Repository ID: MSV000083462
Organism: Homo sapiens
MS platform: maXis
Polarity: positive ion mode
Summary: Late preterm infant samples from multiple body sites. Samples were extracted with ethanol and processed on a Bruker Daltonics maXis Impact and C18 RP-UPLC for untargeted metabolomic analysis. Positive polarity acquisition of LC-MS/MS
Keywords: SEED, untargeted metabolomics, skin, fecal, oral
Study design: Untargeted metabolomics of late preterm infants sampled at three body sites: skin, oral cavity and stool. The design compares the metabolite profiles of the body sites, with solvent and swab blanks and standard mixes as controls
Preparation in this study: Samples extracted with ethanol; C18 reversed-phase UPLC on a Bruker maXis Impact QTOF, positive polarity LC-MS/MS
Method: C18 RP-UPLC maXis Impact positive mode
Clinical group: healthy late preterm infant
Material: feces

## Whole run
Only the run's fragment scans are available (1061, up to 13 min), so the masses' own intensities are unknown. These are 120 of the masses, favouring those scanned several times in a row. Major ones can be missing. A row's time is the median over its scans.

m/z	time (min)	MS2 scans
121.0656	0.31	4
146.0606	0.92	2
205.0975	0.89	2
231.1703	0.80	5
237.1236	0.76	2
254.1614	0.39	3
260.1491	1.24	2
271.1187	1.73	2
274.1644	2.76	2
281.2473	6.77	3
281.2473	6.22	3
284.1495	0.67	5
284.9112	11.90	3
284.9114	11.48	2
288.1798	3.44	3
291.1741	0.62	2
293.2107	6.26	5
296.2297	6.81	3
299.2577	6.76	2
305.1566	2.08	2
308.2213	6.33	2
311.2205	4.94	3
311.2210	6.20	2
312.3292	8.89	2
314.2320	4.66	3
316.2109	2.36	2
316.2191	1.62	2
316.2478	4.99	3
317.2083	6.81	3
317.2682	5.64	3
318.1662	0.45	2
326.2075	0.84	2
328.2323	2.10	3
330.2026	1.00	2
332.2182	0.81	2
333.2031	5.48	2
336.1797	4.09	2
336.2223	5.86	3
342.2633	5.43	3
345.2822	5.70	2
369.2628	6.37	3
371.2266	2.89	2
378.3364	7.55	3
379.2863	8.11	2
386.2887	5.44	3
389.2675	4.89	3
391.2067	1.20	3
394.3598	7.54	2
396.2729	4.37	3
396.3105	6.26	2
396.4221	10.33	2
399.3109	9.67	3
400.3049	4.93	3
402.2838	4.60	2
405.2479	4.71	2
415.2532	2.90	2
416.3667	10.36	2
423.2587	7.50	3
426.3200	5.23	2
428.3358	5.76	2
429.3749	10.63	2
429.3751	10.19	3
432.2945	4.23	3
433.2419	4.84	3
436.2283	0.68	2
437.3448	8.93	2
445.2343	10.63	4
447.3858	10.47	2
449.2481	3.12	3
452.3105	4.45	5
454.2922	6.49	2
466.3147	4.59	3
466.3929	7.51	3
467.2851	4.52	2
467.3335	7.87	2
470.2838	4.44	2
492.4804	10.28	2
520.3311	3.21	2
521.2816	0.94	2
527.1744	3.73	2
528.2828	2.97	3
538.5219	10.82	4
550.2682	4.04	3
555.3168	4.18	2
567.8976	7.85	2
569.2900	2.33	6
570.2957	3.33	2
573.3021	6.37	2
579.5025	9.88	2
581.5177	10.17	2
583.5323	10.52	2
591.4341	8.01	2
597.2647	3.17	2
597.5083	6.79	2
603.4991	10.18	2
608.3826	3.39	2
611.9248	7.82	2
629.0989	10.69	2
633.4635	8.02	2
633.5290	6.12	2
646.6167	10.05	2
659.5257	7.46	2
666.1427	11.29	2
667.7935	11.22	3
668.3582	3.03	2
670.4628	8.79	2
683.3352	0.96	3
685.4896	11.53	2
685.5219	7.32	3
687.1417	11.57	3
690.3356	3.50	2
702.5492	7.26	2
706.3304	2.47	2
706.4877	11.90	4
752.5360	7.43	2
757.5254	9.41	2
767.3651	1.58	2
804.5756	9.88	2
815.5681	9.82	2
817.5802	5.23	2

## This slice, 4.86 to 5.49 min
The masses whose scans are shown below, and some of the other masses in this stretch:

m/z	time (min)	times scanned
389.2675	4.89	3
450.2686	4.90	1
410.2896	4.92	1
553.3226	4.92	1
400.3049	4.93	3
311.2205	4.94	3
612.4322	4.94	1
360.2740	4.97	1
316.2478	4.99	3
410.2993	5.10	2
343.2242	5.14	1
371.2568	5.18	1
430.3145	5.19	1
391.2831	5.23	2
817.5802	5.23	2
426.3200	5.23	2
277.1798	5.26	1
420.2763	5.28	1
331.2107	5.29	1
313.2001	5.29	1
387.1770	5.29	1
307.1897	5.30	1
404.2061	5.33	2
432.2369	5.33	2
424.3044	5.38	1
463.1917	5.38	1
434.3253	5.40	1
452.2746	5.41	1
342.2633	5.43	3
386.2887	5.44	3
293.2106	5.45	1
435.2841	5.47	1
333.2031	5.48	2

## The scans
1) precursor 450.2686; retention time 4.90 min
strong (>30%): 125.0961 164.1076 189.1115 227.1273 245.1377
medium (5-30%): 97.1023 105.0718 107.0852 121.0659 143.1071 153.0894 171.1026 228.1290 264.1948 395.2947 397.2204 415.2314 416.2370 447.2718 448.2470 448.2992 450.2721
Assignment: Ion formula C21H40NO9+; adduct and structure open. Estimated probability 1.00.
Annotated peaks:
- 97.1023: C7H13+
- 107.0852: C8H11+
- 121.0659: C8H9O+
- 125.0961: C8H13O+
- 143.1071: C8H15O2+
- 164.1076: C10H14NO+
- 171.1026: C9H15O3+
- 189.1115: C9H17O4+
- 227.1273: C12H19O4+
- 245.1377: C12H21O5+
- 397.2204: C21H33O7+ (loss of 2 H2O + NH3)
- 415.2314: C21H35O8+ (loss of H2O + NH3)
- 450.2721: C21H40NO9+ (precursor)

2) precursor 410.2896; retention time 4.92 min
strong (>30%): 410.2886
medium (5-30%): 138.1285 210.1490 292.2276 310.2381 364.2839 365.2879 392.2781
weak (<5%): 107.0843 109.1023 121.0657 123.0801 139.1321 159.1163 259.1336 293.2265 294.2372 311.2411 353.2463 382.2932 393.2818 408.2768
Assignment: Ion C23H40NO5+, likely [M+H]+ of C23H39NO5; structure open. Estimated probability 0.78.
Annotated peaks:
- 109.1023: C8H13+
- 121.0657: C8H9O+
- 123.0801: C8H11O+
- 138.1285: C9H16N+
- 159.1163: C12H15+
- 210.1490: C12H20NO2+
- 292.2276: C18H30NO2+
- 293.2265: C22H29+
- 294.2372: C22H30+•
- 310.2381: C18H32NO3+
- 364.2839: C22H38NO3+ (loss of CH2O2)
- 392.2781: C23H38NO4+ (loss of H2O)
- 410.2886: C23H40NO5+ (precursor)

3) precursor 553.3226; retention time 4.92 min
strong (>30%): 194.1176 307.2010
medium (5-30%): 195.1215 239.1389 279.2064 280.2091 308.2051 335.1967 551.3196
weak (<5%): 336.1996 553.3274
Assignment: Ranked ion formulas (unconfirmed): C27H45N4O8+ 0.15.

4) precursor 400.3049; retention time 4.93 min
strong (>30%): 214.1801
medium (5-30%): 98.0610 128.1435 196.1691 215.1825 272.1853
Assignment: Ion C22H42NO5+, likely [M+H]+ of C22H41NO5; structure open. Estimated probability 0.74.
Annotated peaks:
- 98.0610: C5H8NO+
- 128.1435: C8H18N+
- 196.1691: C12H22NO+
- 214.1801: C12H24NO2+
- 272.1853: C14H26NO4+

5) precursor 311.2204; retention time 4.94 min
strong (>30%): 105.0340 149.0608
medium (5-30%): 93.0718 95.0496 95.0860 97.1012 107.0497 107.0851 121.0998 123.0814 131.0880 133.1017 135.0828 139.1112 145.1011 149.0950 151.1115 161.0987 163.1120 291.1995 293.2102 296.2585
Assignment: Ion formula C18H31O4+; adduct and structure open. Estimated probability 0.92.
Annotated peaks:
- 95.0496: C6H7O+
- 95.0860: C7H11+
- 97.1012: C7H13+
- 105.0340: C7H5O+
- 107.0497: C7H7O+
- 107.0851: C8H11+
- 123.0814: C8H11O+
- 133.1017: C10H13+
- 139.1112: C9H15O+
- 145.1011: C11H13+
- 149.0608: C9H9O2+
- 151.1115: C10H15O+
- 163.1120: C11H15O+
- 293.2102: C18H29O3+ (loss of H2O)

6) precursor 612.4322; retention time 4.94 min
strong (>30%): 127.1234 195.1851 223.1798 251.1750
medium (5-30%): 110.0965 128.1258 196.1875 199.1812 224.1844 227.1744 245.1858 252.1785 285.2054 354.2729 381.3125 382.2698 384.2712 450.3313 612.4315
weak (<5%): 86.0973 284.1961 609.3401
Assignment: Low-mass fragments fit 127.1234 C7H15N2+, 110.0965 C7H12N+.

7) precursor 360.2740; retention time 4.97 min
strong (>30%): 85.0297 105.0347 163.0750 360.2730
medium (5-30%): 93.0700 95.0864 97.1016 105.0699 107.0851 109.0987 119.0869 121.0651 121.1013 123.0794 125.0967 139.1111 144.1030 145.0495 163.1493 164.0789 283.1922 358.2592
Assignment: [M+H]+ of CAR 12:0;O, C19H37NO5 (rule-based lipid annotation).
Annotated peaks:
- 85.0297: C4H5O2+
- 93.0700: C7H9+
- 95.0864: C7H11+
- 97.1016: C7H13+
- 105.0347: C7H5O+
- 105.0699: C8H9+
- 107.0851: C8H11+
- 119.0869: C9H11+
- 121.0651: C8H9O+
- 121.1013: C9H13+
- 125.0967: C8H13O+
- 139.1111: C9H15O+
- 144.1030: C7H14NO2+
- 145.0495: C6H9O4+
- 163.0750: C10H11O2+
- 163.1493: C12H19+
- 283.1922: C16H27O4+
- 360.2730: C19H38NO5+ (precursor)

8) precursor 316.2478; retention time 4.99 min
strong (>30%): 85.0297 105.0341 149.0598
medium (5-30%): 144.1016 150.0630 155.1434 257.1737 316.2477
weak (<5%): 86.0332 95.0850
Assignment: Level 3: CAR 10:0 | C17H33NO4 | [M+H]+.
Annotated peaks:
- 85.0297: C4H5O2+
- 105.0341: C7H5O+
- 144.1016: C7H14NO2+
- 149.0598: C9H9O2+
- 155.1434: C10H19O+
- 257.1737: C14H25O4+ (loss of C3H9N)
- 316.2477: C17H34NO4+ (precursor)

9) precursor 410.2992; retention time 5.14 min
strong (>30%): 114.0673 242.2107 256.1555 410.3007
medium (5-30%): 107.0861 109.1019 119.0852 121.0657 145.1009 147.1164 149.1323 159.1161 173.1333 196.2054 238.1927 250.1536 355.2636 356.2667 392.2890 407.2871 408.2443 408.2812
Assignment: Precursor loses H2O to 392.2890. Ranked ion formulas (unconfirmed): C22H40N3O4+ 0.78. Top candidate: [M+H]+ of C22H39N3O4. If C22H40N3O4+: fragments: 392.2890 C22H38N3O3+, 256.1555 C13H22NO4+, 242.2107 C14H28NO2+, 238.1927 C13H24N3O+, 196.2054 C13H26N+, 173.1333 C13H17+, 149.1323 C11H17+, 147.1164 C11H15+, 145.1009 C11H13+, 121.0657 C8H9O+, 119.0852 C9H11+, 114.0673 C4H8N3O+, 109.1019 C8H13+, 107.0861 C8H11+.

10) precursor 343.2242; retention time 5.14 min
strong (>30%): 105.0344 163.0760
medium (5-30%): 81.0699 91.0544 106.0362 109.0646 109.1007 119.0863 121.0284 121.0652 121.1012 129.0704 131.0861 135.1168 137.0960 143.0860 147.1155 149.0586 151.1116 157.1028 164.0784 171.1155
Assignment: Ion formula C22H31O3+; adduct and structure open. Estimated probability 0.99.
Annotated peaks:
- 81.0699: C6H9+
- 91.0544: C7H7+
- 105.0344: C7H5O+
- 109.0646: C7H9O+
- 109.1007: C8H13+
- 119.0863: C9H11+
- 121.0284: C7H5O2+
- 121.0652: C8H9O+
- 121.1012: C9H13+
- 129.0704: C10H9+
- 131.0861: C10H11+
- 135.1168: C10H15+
- 137.0960: C9H13O+
- 143.0860: C11H11+
- 151.1116: C10H15O+
- 157.1028: C12H13+
- 163.0760: C10H11O2+

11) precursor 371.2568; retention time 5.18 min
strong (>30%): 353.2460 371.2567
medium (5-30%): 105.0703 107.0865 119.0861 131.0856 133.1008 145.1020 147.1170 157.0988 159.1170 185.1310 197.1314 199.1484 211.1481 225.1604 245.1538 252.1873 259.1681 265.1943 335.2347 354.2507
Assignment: Ion C24H35O3+, likely [M+H-2H2O]+ of C24H38O5; structure open. Estimated probability 0.76.
Chance of each structure for C24H38O5 [M+H-2H2O]+:
- CC(CCC(=O)O)C1CCC2C3C(=CC(O)C12C)C1(C)CCC(O)CC1CC3O (12%)
- CC(CCC(=O)O)C1CCC2C3C(=O)C(O)C4CC(O)CCC4(C)C3CCC12C (10%)
- CC(CCC(=O)O)C1CCC2C3C(O)C=C4CC(O)CCC4(C)C3C(O)CC12C (3%)
- something else (75%)
Annotated peaks:
- 105.0703: C8H9+
- 107.0865: C8H11+
- 119.0861: C9H11+
- 131.0856: C10H11+
- 133.1008: C10H13+
- 145.1020: C11H13+
- 147.1170: C11H15+
- 159.1170: C12H15+
- 199.1484: C15H19+
- 211.1481: C16H19+
- 245.1538: C16H21O2+
- 252.1873: C19H24+•
- 259.1681: C17H23O2+
- 265.1943: C20H25+
- 353.2460: C24H33O2+ (loss of H2O)
- 371.2567: C24H35O3+ (precursor)

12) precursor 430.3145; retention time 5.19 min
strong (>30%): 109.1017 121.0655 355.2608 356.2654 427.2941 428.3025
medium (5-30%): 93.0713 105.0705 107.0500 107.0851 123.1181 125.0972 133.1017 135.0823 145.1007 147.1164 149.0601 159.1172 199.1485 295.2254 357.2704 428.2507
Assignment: Ion formula C23H44NO6+; adduct and structure open. A better scan would help confirm this.

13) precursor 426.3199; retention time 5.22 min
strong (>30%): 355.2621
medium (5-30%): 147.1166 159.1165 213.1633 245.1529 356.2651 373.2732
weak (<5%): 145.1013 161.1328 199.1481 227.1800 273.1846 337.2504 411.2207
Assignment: Level 3: C24H40O5 | [M+NH4]+ | cholic acid or isomer | C1(O)CC2CC(O)CCC2(C)C2CC(O)C3(C)C(C(C)CCC(=O)O)CCC3C12.
Annotated peaks:
- 145.1013: C11H13+
- 147.1166: C11H15+
- 159.1165: C12H15+
- 161.1328: C12H17+
- 199.1481: C15H19+
- 213.1633: C16H21+
- 227.1800: C17H23+
- 355.2621: C24H35O2+
- 373.2732: C24H37O3+ (loss of 2 H2O + NH3)

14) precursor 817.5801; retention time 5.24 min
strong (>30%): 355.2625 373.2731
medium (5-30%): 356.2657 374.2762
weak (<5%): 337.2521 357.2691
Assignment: Comes out with scan 13, and the two masses fit one molecule, C24H40O5, as [M+NH4]+ there and [2M+H]+ here. So this ion is probably C48H81O10+.
Annotated peaks:
- 355.2625: C24H35O2+
- 373.2731: C24H37O3+

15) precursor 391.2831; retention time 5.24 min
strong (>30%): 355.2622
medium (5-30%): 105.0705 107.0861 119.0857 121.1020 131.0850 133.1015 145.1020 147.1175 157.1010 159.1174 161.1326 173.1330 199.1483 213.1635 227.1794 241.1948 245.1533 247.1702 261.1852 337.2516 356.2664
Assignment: Comes out with scan 13, and the two masses fit one molecule, C24H40O5, as [M+NH4]+ there and [M+H-H2O]+ here. Neutral formula C24H40O5 ([M+H-H2O]+); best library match cholic acid, SMILES CC(CCC(=O)O)C1CCC2C3C(O)CC4CC(O)CCC4(C)C3CC(O)C12C. Ambiguous: Cygnocholic acid (CC(CCC(=O)O)C1CC(O)C2C3C(O)CC4CC(O)CCC4(C)C3CCC12C) fits too.
Annotated peaks:
- 105.0705: C8H9+
- 107.0861: C8H11+
- 119.0857: C9H11+
- 121.1020: C9H13+
- 131.0850: C10H11+
- 133.1015: C10H13+
- 145.1020: C11H13+
- 147.1175: C11H15+
- 157.1010: C12H13+
- 159.1174: C12H15+
- 161.1326: C12H17+
- 173.1330: C13H17+
- 199.1483: C15H19+
- 213.1635: C16H21+
- 227.1794: C17H23+
- 241.1948: C18H25+
- 245.1533: C16H21O2+
- 247.1702: C16H23O2+
- 261.1852: C17H25O2+
- 337.2516: C24H33O+ (loss of 3 H2O)
- 355.2622: C24H35O2+ (loss of 2 H2O)

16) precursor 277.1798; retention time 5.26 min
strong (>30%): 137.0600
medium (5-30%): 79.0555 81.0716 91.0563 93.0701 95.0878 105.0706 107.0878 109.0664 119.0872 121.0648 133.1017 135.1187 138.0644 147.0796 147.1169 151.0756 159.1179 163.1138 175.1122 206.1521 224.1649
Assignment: Ion formula C17H25O3+; adduct and structure open. Estimated probability 1.00.
Annotated peaks:
- 79.0555: C6H7+
- 93.0701: C7H9+
- 105.0706: C8H9+
- 121.0648: C8H9O+
- 133.1017: C10H13+
- 137.0600: C8H9O2+
- 147.1169: C11H15+
- 151.0756: C9H11O2+
- 159.1179: C12H15+
- 175.1122: C12H15O+

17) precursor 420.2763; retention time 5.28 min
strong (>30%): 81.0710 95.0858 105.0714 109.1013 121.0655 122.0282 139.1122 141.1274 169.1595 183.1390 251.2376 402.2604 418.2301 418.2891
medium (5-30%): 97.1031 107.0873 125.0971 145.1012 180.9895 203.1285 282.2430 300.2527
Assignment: Best ion formula, uncertain: C24H38NO5+. A better scan would help confirm this. Estimated probability 0.85.
Annotated peaks:
- 81.0710: C6H9+
- 95.0858: C7H11+
- 105.0714: C8H9+
- 109.1013: C8H13+
- 121.0655: C8H9O+
- 125.0971: C8H13O+
- 139.1122: C9H15O+
- 141.1274: C9H17O+
- 145.1012: C11H13+
- 169.1595: C11H21O+
- 183.1390: C11H19O2+
- 203.1285: C10H19O4+
- 251.2376: C17H31O+
- 282.2430: C17H32NO2+
- 300.2527: C17H34NO3+

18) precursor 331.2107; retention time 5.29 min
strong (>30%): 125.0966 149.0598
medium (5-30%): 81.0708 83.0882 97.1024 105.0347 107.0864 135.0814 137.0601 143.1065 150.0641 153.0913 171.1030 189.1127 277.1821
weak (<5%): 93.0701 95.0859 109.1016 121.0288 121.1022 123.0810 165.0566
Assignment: Best ion formula, uncertain: C13H27N6O4+. The call may need more than this one scan. Estimated probability 0.59.
Annotated peaks:
- 81.0708: C6H9+
- 93.0701: C7H9+
- 95.0859: C7H11+
- 97.1024: C7H13+
- 105.0347: C7H5O+
- 107.0864: C8H11+
- 109.1016: C8H13+
- 121.0288: C7H5O2+
- 121.1022: C9H13+
- 125.0966: C8H13O+
- 135.0814: C9H11O+
- 137.0601: C8H9O2+
- 143.1065: C8H15O2+
- 149.0598: C9H9O2+
- 153.0913: C9H13O2+
- 171.1030: C9H15O3+

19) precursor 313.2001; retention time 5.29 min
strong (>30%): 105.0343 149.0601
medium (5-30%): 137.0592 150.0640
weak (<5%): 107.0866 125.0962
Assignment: Best ion formula, uncertain: C17H29O5+. The call may need more than this one scan. Estimated probability 0.55.
Annotated peaks:
- 105.0343: C7H5O+
- 137.0592: C8H9O2+
- 149.0601: C9H9O2+

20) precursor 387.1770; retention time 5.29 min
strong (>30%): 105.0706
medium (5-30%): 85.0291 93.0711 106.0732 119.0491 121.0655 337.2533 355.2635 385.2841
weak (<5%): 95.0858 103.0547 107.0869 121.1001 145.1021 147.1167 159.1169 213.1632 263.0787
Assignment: Ion C22H27O6+, likely [M+H]+ of C22H26O6; structure open. A better scan would help confirm this. Estimated probability 0.73.
Chance of each structure for C22H26O6 [M+H]+:
- Cc1ccc(C2OC3COC(c4ccc(C)cc4)OC3C(C(O)CO)O2)cc1 (37%)
- Cc1ccc(C2OCC(C3OC(c4ccc(C)cc4)OC3C(O)CO)O2)cc1 (4%)
- Cc1ccc(C2OCC(C(O)C(O)C3COC(c4ccc(C)cc4)O3)O2)cc1 (3%)
- something else (56%)
Annotated peaks:
- 85.0291: C4H5O2+
- 93.0711: C7H9+
- 95.0858: C7H11+
- 103.0547: C8H7+
- 105.0706: C8H9+
- 119.0491: C8H7O+
- 121.0655: C8H9O+
- 147.1167: C11H15+
- 159.1169: C12H15+

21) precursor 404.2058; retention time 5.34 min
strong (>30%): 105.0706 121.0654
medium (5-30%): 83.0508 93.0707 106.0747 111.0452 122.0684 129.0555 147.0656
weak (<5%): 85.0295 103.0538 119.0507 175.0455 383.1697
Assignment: Elutes with scan 20, and together they fit one molecule, C22H26O6, as [M+H]+ there and [M+NH4]+ here. That would make the ion C22H30NO6+.
Chance of each structure for C22H26O6 [M+NH4]+:
- Cc1ccc(C2OC3COC(c4ccc(C)cc4)OC3C(C(O)CO)O2)cc1 (47%)
- Cc1ccc(C2OCC(C(O)C(O)C3COC(c4ccc(C)cc4)O3)O2)cc1 (9%)
- Cc1ccccc1C1OC2COC(c3ccccc3C)OC2C(C(O)CO)O1 (4%)
- Cc1ccc(C2OCC(C3OC(c4ccc(C)cc4)OC3C(O)CO)O2)cc1 (3%)
- something else (37%)
Annotated peaks:
- 85.0295: C4H5O2+
- 93.0707: C7H9+
- 105.0706: C8H9+
- 111.0452: C6H7O2+
- 121.0654: C8H9O+
- 129.0555: C6H9O3+
- 147.0656: C6H11O4+

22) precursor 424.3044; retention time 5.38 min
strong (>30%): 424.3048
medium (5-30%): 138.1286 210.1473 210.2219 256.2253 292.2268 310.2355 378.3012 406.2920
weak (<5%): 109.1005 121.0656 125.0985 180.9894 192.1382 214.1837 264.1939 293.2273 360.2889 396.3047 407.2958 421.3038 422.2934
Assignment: Best ion formula, uncertain: C24H42NO5+. A better scan would help confirm this.

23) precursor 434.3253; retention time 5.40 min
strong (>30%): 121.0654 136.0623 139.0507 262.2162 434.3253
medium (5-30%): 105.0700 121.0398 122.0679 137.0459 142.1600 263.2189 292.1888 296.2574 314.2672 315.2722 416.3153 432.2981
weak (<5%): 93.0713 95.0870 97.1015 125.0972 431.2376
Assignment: Low-mass fragments fit 142.1600 C9H20N+, 105.0700 C8H9+.

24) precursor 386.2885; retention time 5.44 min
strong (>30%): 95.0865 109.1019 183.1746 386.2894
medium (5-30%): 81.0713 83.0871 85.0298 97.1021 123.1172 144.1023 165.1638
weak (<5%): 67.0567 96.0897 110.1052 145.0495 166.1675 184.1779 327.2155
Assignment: Ion C21H40NO5+, likely [M+H]+ of C21H39NO5; structure open. Estimated probability 0.85.
Annotated peaks:
- 81.0713: C6H9+
- 85.0298: C4H5O2+
- 95.0865: C7H11+
- 97.1021: C7H13+
- 109.1019: C8H13+
- 123.1172: C9H15+
- 144.1023: C7H14NO2+
- 145.0495: C6H9O4+
- 165.1638: C12H21+
- 183.1746: C12H23O+
- 327.2155: C18H31O5+ (loss of C3H9N)
- 386.2894: C21H40NO5+ (precursor)

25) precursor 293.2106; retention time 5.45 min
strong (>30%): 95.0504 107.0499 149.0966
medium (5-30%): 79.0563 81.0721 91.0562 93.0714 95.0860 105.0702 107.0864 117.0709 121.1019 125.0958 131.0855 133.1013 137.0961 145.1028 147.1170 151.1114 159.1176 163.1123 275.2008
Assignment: Ion C18H29O3+, likely [M+H]+ of C18H28O3; structure open. Estimated probability 0.74.
Annotated peaks:
- 95.0504: C6H7O+
- 95.0860: C7H11+
- 105.0702: C8H9+
- 107.0499: C7H7O+
- 107.0864: C8H11+
- 117.0709: C9H9+
- 121.1019: C9H13+
- 125.0958: C8H13O+
- 131.0855: C10H11+
- 133.1013: C10H13+
- 137.0961: C9H13O+
- 145.1028: C11H13+
- 147.1170: C11H15+
- 149.0966: C10H13O+
- 151.1114: C10H15O+
- 159.1176: C12H15+
- 163.1123: C11H15O+
- 275.2008: C18H27O2+ (loss of H2O)

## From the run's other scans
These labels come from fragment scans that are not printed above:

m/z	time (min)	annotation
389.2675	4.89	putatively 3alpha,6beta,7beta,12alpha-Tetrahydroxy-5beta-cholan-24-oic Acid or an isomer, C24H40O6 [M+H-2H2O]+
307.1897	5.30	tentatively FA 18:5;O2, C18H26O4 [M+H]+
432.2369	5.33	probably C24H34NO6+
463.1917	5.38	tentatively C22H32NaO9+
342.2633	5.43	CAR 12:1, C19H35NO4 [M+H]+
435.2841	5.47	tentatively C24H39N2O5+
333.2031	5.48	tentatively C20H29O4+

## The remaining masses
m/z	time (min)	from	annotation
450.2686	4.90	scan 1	C21H40NO9+
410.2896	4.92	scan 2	probably C23H39NO5 [M+H]+
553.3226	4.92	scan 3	no label
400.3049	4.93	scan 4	probably C22H41NO5 [M+H]+
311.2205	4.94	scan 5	C18H31O4+
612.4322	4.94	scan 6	no label
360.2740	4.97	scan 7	CAR 12:0;O, C19H37NO5 [M+H]+
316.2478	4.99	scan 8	CAR 10:0, C17H33NO4 [M+H]+
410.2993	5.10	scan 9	no label
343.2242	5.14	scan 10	C22H31O3+
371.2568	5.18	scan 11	probably C24H38O5 [M+H-2H2O]+
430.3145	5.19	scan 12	probably C23H44NO6+
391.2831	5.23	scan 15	putatively cholic acid or an isomer, C24H40O5 [M+H-H2O]+
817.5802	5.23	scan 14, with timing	probably [2M+H]+ of the molecule that gives 391.2831 (putatively cholic acid or an isomer)
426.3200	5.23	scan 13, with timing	probably [M+NH4]+ of the molecule that gives 391.2831 (putatively cholic acid or an isomer)
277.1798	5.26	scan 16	C17H25O3+
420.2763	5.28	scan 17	tentatively C24H38NO5+
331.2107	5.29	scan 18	tentatively C13H27N6O4+
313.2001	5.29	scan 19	tentatively C17H29O5+
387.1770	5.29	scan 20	probably C22H26O6 [M+H]+
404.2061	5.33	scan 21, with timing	probably [M+NH4]+ of the molecule that gives 387.1770 (C22H26O6)
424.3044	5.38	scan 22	tentatively C24H42NO5+
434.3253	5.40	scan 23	no label
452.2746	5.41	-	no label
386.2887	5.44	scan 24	probably C21H39NO5 [M+H]+
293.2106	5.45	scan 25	probably C18H28O3 [M+H]+

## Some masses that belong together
- At 5.23 min, 3 masses probably come from one molecule, putatively cholic acid or an isomer (C24H40O5): 391.2831 [M+H-H2O]+, 426.3200 [M+NH4]+ and 817.5802 [2M+H]+.
- At 5.29 min, 2 masses probably come from one molecule, C22H26O6: 387.1770 [M+H]+ and 404.2061 [M+NH4]+.